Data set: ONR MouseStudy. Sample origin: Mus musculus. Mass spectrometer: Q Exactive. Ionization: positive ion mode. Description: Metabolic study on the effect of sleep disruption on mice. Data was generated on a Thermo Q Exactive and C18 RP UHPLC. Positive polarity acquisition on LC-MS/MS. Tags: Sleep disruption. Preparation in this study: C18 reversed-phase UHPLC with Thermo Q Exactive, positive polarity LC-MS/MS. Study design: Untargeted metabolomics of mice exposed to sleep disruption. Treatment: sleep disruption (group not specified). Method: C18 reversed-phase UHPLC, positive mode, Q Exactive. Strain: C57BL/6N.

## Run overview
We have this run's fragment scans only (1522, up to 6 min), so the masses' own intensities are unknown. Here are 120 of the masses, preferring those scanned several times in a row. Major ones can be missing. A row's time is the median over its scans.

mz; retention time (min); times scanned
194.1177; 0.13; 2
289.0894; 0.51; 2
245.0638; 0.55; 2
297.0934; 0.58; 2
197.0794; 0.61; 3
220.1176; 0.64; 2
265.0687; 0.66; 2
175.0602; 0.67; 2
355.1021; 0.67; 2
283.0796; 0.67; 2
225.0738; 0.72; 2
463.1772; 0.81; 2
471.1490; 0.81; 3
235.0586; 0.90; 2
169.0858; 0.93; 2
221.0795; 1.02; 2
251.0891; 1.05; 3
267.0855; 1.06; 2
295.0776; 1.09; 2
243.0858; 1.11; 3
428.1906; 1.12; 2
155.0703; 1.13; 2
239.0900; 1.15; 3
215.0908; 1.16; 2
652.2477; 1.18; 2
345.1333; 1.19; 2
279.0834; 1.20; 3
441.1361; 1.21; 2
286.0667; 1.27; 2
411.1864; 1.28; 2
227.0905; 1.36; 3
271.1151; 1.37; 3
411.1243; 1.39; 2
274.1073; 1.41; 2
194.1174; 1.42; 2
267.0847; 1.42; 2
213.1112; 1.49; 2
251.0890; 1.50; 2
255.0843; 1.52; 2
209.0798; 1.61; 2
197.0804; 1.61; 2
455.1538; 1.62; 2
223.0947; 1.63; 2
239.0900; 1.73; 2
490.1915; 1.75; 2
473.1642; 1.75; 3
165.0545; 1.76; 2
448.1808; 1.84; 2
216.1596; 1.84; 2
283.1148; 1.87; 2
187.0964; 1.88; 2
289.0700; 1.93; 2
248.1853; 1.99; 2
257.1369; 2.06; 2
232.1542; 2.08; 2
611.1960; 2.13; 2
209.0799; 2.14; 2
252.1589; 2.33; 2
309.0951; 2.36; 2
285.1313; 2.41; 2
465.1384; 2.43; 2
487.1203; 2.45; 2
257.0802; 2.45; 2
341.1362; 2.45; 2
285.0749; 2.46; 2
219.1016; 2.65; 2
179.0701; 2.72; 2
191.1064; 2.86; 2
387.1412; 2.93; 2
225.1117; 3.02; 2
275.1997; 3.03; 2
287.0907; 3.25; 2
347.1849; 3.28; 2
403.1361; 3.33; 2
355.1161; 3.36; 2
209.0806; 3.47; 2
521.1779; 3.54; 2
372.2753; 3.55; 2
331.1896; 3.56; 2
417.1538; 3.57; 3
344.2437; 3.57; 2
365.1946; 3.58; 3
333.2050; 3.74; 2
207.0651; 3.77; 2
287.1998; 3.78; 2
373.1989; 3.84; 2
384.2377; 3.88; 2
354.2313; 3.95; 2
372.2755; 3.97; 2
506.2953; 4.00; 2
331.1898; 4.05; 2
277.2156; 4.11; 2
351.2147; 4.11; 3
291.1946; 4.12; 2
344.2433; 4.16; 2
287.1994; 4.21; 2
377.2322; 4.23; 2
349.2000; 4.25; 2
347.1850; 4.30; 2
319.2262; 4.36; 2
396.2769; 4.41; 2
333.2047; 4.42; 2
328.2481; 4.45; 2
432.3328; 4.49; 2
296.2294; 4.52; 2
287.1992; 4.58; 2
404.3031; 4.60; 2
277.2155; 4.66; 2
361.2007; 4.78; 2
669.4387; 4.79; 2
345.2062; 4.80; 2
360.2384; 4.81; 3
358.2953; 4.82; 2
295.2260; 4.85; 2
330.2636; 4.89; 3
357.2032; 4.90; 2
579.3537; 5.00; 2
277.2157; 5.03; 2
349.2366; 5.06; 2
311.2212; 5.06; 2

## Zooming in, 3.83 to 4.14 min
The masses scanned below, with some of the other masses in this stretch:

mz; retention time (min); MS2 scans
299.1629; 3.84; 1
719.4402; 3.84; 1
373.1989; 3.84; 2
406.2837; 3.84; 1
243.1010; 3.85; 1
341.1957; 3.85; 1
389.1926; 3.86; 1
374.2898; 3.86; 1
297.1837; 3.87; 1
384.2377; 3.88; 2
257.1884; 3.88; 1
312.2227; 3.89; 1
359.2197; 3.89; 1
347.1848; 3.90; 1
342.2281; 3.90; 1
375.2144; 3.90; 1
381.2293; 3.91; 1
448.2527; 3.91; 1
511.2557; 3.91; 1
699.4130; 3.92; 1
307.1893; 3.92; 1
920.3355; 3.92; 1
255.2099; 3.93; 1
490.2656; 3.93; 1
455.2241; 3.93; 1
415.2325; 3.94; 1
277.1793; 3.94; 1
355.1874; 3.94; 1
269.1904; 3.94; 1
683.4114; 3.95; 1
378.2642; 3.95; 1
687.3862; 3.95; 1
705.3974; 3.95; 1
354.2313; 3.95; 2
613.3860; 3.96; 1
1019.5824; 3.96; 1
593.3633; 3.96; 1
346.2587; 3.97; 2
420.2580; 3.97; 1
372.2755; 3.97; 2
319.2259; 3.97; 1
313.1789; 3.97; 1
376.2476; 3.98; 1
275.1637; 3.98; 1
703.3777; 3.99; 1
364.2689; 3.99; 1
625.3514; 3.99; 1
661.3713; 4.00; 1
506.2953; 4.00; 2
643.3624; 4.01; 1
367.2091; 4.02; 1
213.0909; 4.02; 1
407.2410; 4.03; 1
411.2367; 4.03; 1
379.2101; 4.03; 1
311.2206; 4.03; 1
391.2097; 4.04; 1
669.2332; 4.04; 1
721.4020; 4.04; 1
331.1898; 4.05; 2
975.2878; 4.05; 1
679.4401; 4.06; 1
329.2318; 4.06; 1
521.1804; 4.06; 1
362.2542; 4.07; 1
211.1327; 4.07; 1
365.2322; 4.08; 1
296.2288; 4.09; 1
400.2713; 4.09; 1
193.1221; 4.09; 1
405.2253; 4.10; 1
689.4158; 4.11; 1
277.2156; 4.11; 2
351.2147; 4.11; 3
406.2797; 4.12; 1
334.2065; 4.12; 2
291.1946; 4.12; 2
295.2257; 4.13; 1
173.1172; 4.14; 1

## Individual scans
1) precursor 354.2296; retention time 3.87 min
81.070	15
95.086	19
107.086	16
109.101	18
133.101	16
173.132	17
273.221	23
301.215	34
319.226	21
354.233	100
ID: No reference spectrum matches. No formula scored well. By mass alone: 173.132 C13H17+, 133.101 C10H13+, 109.101 C8H13+, 107.086 C8H11+, 95.086 C7H11+, 81.070 C6H9+.

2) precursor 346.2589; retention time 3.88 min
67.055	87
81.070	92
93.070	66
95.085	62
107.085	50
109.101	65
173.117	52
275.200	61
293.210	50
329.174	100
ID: Ion C18H36NO5+, likely [M+NH4]+ of C18H32O5; structure open. (p = 0.96).
Peak assignments:
293.210 = C18H29O3+ (2 H2O + NH3 lost)
275.200 = C18H27O2+
173.117 = C9H17O3+
109.101 = C8H13+
107.085 = C8H11+
95.085 = C7H11+
93.070 = C7H9+
81.070 = C6H9+
67.055 = C5H7+

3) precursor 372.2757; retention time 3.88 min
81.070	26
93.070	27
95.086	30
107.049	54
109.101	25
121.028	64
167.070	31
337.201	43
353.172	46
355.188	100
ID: Ion formula probably C20H38NO5+. A better scan would help confirm this. (p = 0.55).
Peak assignments:
167.070 = C9H11O3+
121.028 = C7H5O2+
109.101 = C8H13+
107.049 = C7H7O+
95.086 = C7H11+
93.070 = C7H9+
81.070 = C6H9+

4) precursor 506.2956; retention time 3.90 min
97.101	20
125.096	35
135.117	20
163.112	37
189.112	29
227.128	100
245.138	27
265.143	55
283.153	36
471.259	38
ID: Ion C24H44NO10+, likely [M+NH4]+ of C24H40O10; structure open. (p = 0.85).
Peak assignments:
471.259 = C24H39O9+ (H2O + NH3 lost)
283.153 = C15H23O5+
265.143 = C15H21O4+
245.138 = C12H21O5+
227.128 = C12H19O4+
189.112 = C9H17O4+
163.112 = C11H15O+
135.117 = C10H15+
125.096 = C8H13O+
97.101 = C7H13+

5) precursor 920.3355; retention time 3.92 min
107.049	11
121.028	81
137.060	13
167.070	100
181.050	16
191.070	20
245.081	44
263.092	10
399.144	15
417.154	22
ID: Ion C47H54NO18+, likely [M+NH4]+ of C47H50O18; structure open. (p = 0.77).
Peak assignments:
417.154 = C22H25O8+
399.144 = C22H23O7+
263.092 = C14H15O5+
245.081 = C14H13O4+
191.070 = C11H11O3+
181.050 = C9H9O4+
167.070 = C9H11O3+
137.060 = C8H9O2+
121.028 = C7H5O2+
107.049 = C7H7O+

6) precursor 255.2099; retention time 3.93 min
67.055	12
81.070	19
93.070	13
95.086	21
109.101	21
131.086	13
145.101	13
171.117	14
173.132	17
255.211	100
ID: Ion formula probably C19H27+. (p = 0.76).
Peak assignments:
255.211 = precursor
173.132 = C13H17+ (C6H10 lost)
171.117 = C13H15+ (C6H12 lost)
145.101 = C11H13+
131.086 = C10H11+
109.101 = C8H13+
95.086 = C7H11+
93.070 = C7H9+
81.070 = C6H9+
67.055 = C5H7+

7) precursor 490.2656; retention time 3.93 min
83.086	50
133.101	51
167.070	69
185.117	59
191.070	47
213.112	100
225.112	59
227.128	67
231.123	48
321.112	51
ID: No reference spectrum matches. Formula candidates: C23H40NO10+, score 0.46. By mass alone: 133.101 C10H13+, 83.086 C6H11+.

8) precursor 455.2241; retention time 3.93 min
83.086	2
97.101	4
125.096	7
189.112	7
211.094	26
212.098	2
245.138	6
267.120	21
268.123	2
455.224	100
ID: Ion formula probably C21H36NaO9+.
Peak assignments:
455.224 = precursor
267.120 = C12H20NaO5+
245.138 = C12H21O5+
211.094 = C9H16NaO4+
189.112 = C9H17O4+
125.096 = C8H13O+
97.101 = C7H13+
83.086 = C6H11+

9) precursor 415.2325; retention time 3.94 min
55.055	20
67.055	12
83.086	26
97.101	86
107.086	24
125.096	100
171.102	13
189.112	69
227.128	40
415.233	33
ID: Composition C21H35O8+; not identified further. (p = 0.94).
Peak assignments:
415.233 = precursor
227.128 = C12H19O4+
189.112 = C9H17O4+
171.102 = C9H15O3+
125.096 = C8H13O+
107.086 = C8H11+
97.101 = C7H13+
83.086 = C6H11+
67.055 = C5H7+
55.055 = C4H7+

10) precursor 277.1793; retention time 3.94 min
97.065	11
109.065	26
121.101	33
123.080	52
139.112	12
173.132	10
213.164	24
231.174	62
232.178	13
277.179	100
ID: Composition C17H25O3+; not identified further. (p = 1.00).
Peak assignments:
277.179 = precursor
231.174 = C16H23O+ (CH2O2 lost)
213.164 = C16H21+ (CH2O2 + H2O lost)
173.132 = C13H17+
139.112 = C9H15O+
123.080 = C8H11O+
121.101 = C9H13+
109.065 = C7H9O+
97.065 = C6H9O+

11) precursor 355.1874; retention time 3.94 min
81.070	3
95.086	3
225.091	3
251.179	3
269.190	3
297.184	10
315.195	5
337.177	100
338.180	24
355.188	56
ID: Composition C20H28NaO4+; not identified further. (p = 0.99).
Peak assignments:
355.188 = precursor
337.177 = C20H26NaO3+ (H2O lost)
315.195 = C20H27O3+ (HNaO lost)

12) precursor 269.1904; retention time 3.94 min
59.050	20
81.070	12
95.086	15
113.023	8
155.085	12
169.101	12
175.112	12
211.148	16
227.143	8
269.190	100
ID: Composition C19H25O+; not identified further. (p = 1.00).
Peak assignments:
269.190 = precursor
227.143 = C16H19O+ (C3H6 lost)
211.148 = C16H19+ (C3H6O lost)
175.112 = C12H15O+ (C7H10 lost)
169.101 = C13H13+
155.085 = C12H11+
95.086 = C7H11+
81.070 = C6H9+
59.050 = C3H7O+

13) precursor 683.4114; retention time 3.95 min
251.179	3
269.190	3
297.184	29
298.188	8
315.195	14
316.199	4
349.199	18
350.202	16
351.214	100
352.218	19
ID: Ion formula probably C35H59N2O11+. This ion alone may not settle the call. (p = 0.61).
Peak assignments:
351.214 = C15H31N2O7+
350.202 = C27H26+•
349.199 = C15H29N2O7+
315.195 = C20H27O3+
297.184 = C20H25O2+

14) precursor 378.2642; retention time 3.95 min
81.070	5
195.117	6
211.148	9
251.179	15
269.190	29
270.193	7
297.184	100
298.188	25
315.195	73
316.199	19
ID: Ion formula probably C22H36NO4+. (p = 0.61).
Peak assignments:
315.195 = C20H27O3+
297.184 = C20H25O2+
269.190 = C19H25O+
251.179 = C19H23+
195.117 = C15H15+
81.070 = C6H9+

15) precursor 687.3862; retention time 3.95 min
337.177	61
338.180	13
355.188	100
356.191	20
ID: Composition C40H56NaO8+; not identified further. (p = 0.96).
Peak assignments:
355.188 = C20H28NaO4+
337.177 = C20H26NaO3+

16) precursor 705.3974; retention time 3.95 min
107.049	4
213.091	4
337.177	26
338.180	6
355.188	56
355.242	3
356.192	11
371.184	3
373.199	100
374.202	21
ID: Ion formula probably C40H58NaO9+. This ion alone may not settle the call. (p = 0.79).
Peak assignments:
355.188 = C20H28NaO4+
337.177 = C20H26NaO3+

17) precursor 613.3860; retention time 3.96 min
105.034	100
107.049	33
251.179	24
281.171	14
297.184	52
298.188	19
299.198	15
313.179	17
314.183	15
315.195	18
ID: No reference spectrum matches. No formula scored well.

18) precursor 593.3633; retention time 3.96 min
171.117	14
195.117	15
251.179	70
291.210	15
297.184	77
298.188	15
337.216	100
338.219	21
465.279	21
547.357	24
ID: The ion at 297.184 would be the monomer if this is a proton-bound dimer. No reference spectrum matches. No formula scored well. Precursor loses CH2O2 to 547.357. By mass alone: 171.117 C13H15+.

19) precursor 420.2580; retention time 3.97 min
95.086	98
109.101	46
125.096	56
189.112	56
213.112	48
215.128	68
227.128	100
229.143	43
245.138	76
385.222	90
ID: Ion formula probably C20H38NO8+.
Peak assignments:
385.222 = C20H33O7+ (H2O + NH3 lost)
245.138 = C12H21O5+
229.143 = C12H21O4+
227.128 = C12H19O4+
215.128 = C11H19O4+
213.112 = C11H17O4+
189.112 = C9H17O4+
125.096 = C8H13O+
109.101 = C8H13+
95.086 = C7H11+

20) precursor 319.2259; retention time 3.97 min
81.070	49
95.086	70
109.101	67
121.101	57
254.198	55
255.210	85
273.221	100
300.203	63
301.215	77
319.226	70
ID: Composition C20H31O3+; not identified further. (p = 1.00).
Peak assignments:
319.226 = precursor
301.215 = C20H29O2+ (H2O lost)
273.221 = C19H29O+ (CH2O2 lost)
255.210 = C19H27+ (CH2O2 + H2O lost)
121.101 = C9H13+
109.101 = C8H13+
95.086 = C7H11+
81.070 = C6H9+

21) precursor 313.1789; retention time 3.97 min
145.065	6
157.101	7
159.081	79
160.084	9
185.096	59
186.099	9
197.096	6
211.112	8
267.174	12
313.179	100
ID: Ion C20H25O3+, likely [M+H]+ of C20H24O3; structure open. (p = 0.82). Class: Prenol lipids.
Structure candidates, most likely first:
C=C(C)c1ccc2c(c1)C(=O)CC1C(C)(C(=O)O)CCCC21C as [M+H]+ (in silico): 9%
15-Hydroxy-7-oxodehydroabietic acid, CC(C)(O)c1ccc2c(c1)C(=O)CC1C(C)(C(=O)O)CCCC21C as [M+H-H2O]+: 8%
something else: 83%
Peak assignments:
313.179 = precursor
267.174 = C19H23O+ (CH2O2 lost)
211.112 = C15H15O+
197.096 = C14H13O+
185.096 = C13H13O+
159.081 = C11H11O+
157.101 = C12H13+
145.065 = C10H9O+

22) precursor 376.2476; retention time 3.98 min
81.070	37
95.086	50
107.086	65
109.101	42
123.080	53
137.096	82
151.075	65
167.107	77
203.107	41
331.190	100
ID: Ion C22H34NO4+, likely [M+NH4]+ of C22H30O4; structure open. (p = 0.82).
Peak assignments:
331.190 = C20H27O4+ (C2H7N lost)
203.107 = C13H15O2+
167.107 = C10H15O2+
151.075 = C9H11O2+
137.096 = C9H13O+
123.080 = C8H11O+
109.101 = C8H13+
107.086 = C8H11+
95.086 = C7H11+
81.070 = C6H9+

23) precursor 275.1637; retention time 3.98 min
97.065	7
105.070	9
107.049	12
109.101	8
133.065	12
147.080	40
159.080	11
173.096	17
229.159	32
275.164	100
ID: Composition C17H23O3+; not identified further. May be an in-source fragment. (p = 1.00).
Peak assignments:
275.164 = precursor
229.159 = C16H21O+ (CH2O2 lost)
173.096 = C12H13O+
159.080 = C11H11O+
147.080 = C10H11O+
133.065 = C9H9O+
109.101 = C8H13+
107.049 = C7H7O+
105.070 = C8H9+
97.065 = C6H9O+

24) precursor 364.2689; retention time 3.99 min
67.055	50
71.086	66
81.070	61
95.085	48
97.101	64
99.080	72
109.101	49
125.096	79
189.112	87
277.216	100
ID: Ion C18H38NO6+, likely [M+NH4]+ of C18H34O6; structure open. (p = 0.92).
Peak assignments:
189.112 = C9H17O4+
125.096 = C8H13O+
109.101 = C8H13+
99.080 = C6H11O+
97.101 = C7H13+
95.085 = C7H11+
81.070 = C6H9+
71.086 = C5H11+
67.055 = C5H7+

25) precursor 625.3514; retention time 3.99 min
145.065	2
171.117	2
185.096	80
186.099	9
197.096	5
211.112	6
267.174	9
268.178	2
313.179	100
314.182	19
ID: Elutes with scan 21, and the two masses fit one molecule, C20H24O3, as [M+H]+ there and [2M+H]+ here. So this ion is probably C40H49O6+.
Peak assignments:
313.179 = C20H25O3+
267.174 = C19H23O+
211.112 = C15H15O+
197.096 = C14H13O+
185.096 = C13H13O+

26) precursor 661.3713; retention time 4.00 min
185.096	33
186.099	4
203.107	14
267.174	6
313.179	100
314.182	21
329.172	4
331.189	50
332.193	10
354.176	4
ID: Composition C40H53O8+; not identified further. (p = 0.97).
Peak assignments:
331.189 = C20H27O4+
313.179 = C20H25O3+
267.174 = C19H23O+
203.107 = C13H15O2+
185.096 = C13H13O+

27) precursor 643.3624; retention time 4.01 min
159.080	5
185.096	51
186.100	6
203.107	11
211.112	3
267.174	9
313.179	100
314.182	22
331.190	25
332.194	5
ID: Composition C40H51O7+; not identified further. This ion alone may not settle the call. (p = 0.93).
Peak assignments:
331.190 = C20H27O4+
313.179 = C20H25O3+
267.174 = C19H23O+
203.107 = C13H15O2+
185.096 = C13H13O+
159.080 = C11H11O+

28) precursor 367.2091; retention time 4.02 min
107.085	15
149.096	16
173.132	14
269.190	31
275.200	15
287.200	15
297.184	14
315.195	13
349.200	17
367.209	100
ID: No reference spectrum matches. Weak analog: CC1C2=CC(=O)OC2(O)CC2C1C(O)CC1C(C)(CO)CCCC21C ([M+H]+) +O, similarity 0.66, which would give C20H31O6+. Formula candidates: C20H31O6+, score 0.79. Under C20H31O6+: fragment formulas: 349.200 C20H29O5+, 287.200 C19H27O2+, 275.200 C18H27O2+, 269.190 C19H25O+, 173.132 C13H17+, 149.096 C10H13O+, 107.085 C8H11+. Precursor loses H2O to 349.200.

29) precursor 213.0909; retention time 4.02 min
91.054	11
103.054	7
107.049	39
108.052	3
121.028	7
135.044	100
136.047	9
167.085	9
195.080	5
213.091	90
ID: Composition C14H13O2+; not identified further. (p = 1.00). Class: Stilbenes.
Peak assignments:
213.091 = precursor
195.080 = C14H11O+ (H2O lost)
167.085 = C13H11+ (CH2O2 lost)
135.044 = C8H7O2+ (C6H6 lost)
121.028 = C7H5O2+ (C7H8 lost)
107.049 = C7H7O+
103.054 = C8H7+
91.054 = C7H7+

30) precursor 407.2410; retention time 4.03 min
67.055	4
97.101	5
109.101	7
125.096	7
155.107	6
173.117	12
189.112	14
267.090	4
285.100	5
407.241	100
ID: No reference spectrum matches. No formula scored well. By mass alone: 109.101 C8H13+, 97.101 C7H13+, 67.055 C5H7+.

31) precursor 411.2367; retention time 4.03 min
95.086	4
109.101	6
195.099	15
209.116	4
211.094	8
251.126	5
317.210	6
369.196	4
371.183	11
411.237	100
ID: Ion C20H36NaO7+, likely [M+Na]+ of C20H36O7; structure open. A better scan would help confirm this. (p = 0.85).
Peak assignments:
411.237 = precursor
251.126 = C12H20NaO4+
211.094 = C9H16NaO4+
209.116 = C12H17O3+
195.099 = C9H16NaO3+
109.101 = C8H13+
95.086 = C7H11+

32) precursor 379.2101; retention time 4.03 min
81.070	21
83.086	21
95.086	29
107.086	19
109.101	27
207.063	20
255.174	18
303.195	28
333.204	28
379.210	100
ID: Ion formula probably C21H31O6+. (p = 0.79).
Peak assignments:
379.210 = precursor
333.204 = C20H29O4+ (CH2O2 lost)
303.195 = C19H27O3+ (C2H4O3 lost)
255.174 = C18H23O+
109.101 = C8H13+
107.086 = C8H11+
95.086 = C7H11+
83.086 = C6H11+
81.070 = C6H9+

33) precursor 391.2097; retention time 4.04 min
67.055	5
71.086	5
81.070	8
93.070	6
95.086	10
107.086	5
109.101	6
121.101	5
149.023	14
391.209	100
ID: Ion formula probably C22H31O6+. (p = 0.57).
Peak assignments:
391.209 = precursor
149.023 = C8H5O3+
121.101 = C9H13+
109.101 = C8H13+
107.086 = C8H11+
95.086 = C7H11+
93.070 = C7H9+
81.070 = C6H9+
71.086 = C5H11+
67.055 = C5H7+

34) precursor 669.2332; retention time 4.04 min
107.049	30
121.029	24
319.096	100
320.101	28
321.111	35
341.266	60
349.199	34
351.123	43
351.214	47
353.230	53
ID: Ion formula probably C38H37O11+. (p = 0.67).
Peak assignments:
351.123 = C21H19O5+
321.111 = C20H17O4+
319.096 = C20H15O4+
121.029 = C7H5O2+
107.049 = C7H7O+

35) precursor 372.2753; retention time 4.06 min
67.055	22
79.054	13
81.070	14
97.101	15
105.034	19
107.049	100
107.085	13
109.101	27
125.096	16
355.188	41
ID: Ion C20H38NO5+, likely [M+NH4]+ of C20H34O5; structure open. A better scan would help confirm this. (p = 0.72).
Structure candidates for C20H34O5 [M+NH4]+, most likely first:
13,14-dihydro-15-keto-PGF2alpha (LMFA03010027), CCCCCC(=O)CCC1C(O)CC(O)C1CC=CCCCC(=O)O: 26%
something else: 74%
Peak assignments:
125.096 = C8H13O+
109.101 = C8H13+
107.085 = C8H11+
107.049 = C7H7O+
105.034 = C7H5O+
97.101 = C7H13+
81.070 = C6H9+
79.054 = C6H7+
67.055 = C5H7+

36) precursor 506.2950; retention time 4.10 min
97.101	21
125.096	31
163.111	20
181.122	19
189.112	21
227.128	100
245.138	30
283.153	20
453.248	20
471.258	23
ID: Ion C24H44NO10+, likely [M+NH4]+ of C24H40O10; structure open. (p = 0.86).
Peak assignments:
471.258 = C24H39O9+ (H2O + NH3 lost)
453.248 = C24H37O8+ (2 H2O + NH3 lost)
283.153 = C15H23O5+
245.138 = C12H21O5+
227.128 = C12H19O4+
189.112 = C9H17O4+
181.122 = C11H17O2+
163.111 = C11H15O+
125.096 = C8H13O+
97.101 = C7H13+

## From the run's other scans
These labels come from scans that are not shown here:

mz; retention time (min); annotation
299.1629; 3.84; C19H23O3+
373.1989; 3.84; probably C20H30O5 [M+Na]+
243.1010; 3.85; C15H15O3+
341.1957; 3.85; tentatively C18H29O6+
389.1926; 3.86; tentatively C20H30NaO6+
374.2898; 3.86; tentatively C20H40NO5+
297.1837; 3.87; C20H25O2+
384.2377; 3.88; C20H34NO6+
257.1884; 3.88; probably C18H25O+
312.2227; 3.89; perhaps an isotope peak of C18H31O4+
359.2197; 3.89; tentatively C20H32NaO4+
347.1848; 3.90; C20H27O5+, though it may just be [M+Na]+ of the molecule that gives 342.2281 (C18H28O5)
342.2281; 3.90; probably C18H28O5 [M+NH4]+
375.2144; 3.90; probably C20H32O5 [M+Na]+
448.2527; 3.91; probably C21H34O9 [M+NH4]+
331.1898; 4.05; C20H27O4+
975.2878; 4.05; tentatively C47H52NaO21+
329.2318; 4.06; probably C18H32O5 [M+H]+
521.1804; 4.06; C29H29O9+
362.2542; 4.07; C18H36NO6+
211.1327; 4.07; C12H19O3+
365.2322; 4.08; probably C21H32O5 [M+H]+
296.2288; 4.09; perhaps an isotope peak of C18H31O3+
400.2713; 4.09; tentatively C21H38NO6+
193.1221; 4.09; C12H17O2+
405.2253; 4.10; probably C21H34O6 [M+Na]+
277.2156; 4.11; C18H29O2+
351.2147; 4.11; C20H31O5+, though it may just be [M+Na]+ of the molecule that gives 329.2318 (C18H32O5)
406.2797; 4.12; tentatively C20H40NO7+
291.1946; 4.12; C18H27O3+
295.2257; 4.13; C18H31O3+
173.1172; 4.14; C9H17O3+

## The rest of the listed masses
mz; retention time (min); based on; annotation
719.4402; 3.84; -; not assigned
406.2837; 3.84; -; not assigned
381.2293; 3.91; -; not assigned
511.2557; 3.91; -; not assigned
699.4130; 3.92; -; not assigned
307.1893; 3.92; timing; probably [M+H-H2O]+ of the molecule that gives 342.2281 (C18H28O5)
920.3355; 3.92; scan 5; probably C47H50O18 [M+NH4]+
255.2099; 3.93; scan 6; tentatively C19H27+
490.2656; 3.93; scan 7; not assigned
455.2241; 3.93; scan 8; tentatively C21H36NaO9+
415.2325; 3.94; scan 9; C21H35O8+
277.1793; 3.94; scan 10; C17H25O3+
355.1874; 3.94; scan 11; C20H28NaO4+
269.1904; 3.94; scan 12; C19H25O+
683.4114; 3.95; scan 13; tentatively C35H59N2O11+
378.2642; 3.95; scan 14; tentatively C22H36NO4+
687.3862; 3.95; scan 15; C40H56NaO8+
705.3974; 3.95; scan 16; tentatively C40H58NaO9+
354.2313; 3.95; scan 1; not assigned
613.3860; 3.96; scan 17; not assigned
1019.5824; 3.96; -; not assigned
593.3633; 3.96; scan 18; not assigned
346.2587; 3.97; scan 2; probably C18H32O5 [M+NH4]+
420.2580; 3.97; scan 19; tentatively C20H38NO8+
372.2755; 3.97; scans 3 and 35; probably C20H34O5 [M+NH4]+
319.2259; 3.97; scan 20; C20H31O3+
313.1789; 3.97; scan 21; probably C20H24O3 [M+H]+
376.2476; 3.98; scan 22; probably C22H30O4 [M+NH4]+
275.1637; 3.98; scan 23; C17H23O3+
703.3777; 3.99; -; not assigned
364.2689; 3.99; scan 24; probably C18H34O6 [M+NH4]+
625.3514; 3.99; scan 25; C40H49O6+
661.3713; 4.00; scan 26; C40H53O8+
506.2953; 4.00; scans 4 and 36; probably C24H40O10 [M+NH4]+
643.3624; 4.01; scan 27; probably C40H51O7+
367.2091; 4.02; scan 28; not assigned
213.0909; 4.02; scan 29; C14H13O2+
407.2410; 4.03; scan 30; not assigned
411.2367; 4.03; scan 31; probably C20H36O7 [M+Na]+
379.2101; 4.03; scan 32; tentatively C21H31O6+
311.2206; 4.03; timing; probably [M+H-2H2O]+ of the molecule that gives 364.2689 (C18H34O6)
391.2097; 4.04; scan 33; tentatively C22H31O6+
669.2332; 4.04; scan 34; tentatively C38H37O11+
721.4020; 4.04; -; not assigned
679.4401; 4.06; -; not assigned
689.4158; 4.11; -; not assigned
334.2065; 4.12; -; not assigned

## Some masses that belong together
- At 3.90 min, 2 masses probably come from one molecule, C18H28O5: 342.2281 [M+NH4]+ and 307.1893 [M+H-H2O]+.
- At 3.99 min, 2 masses probably come from one molecule, C18H34O6: 364.2689 [M+NH4]+ and 311.2206 [M+H-2H2O]+.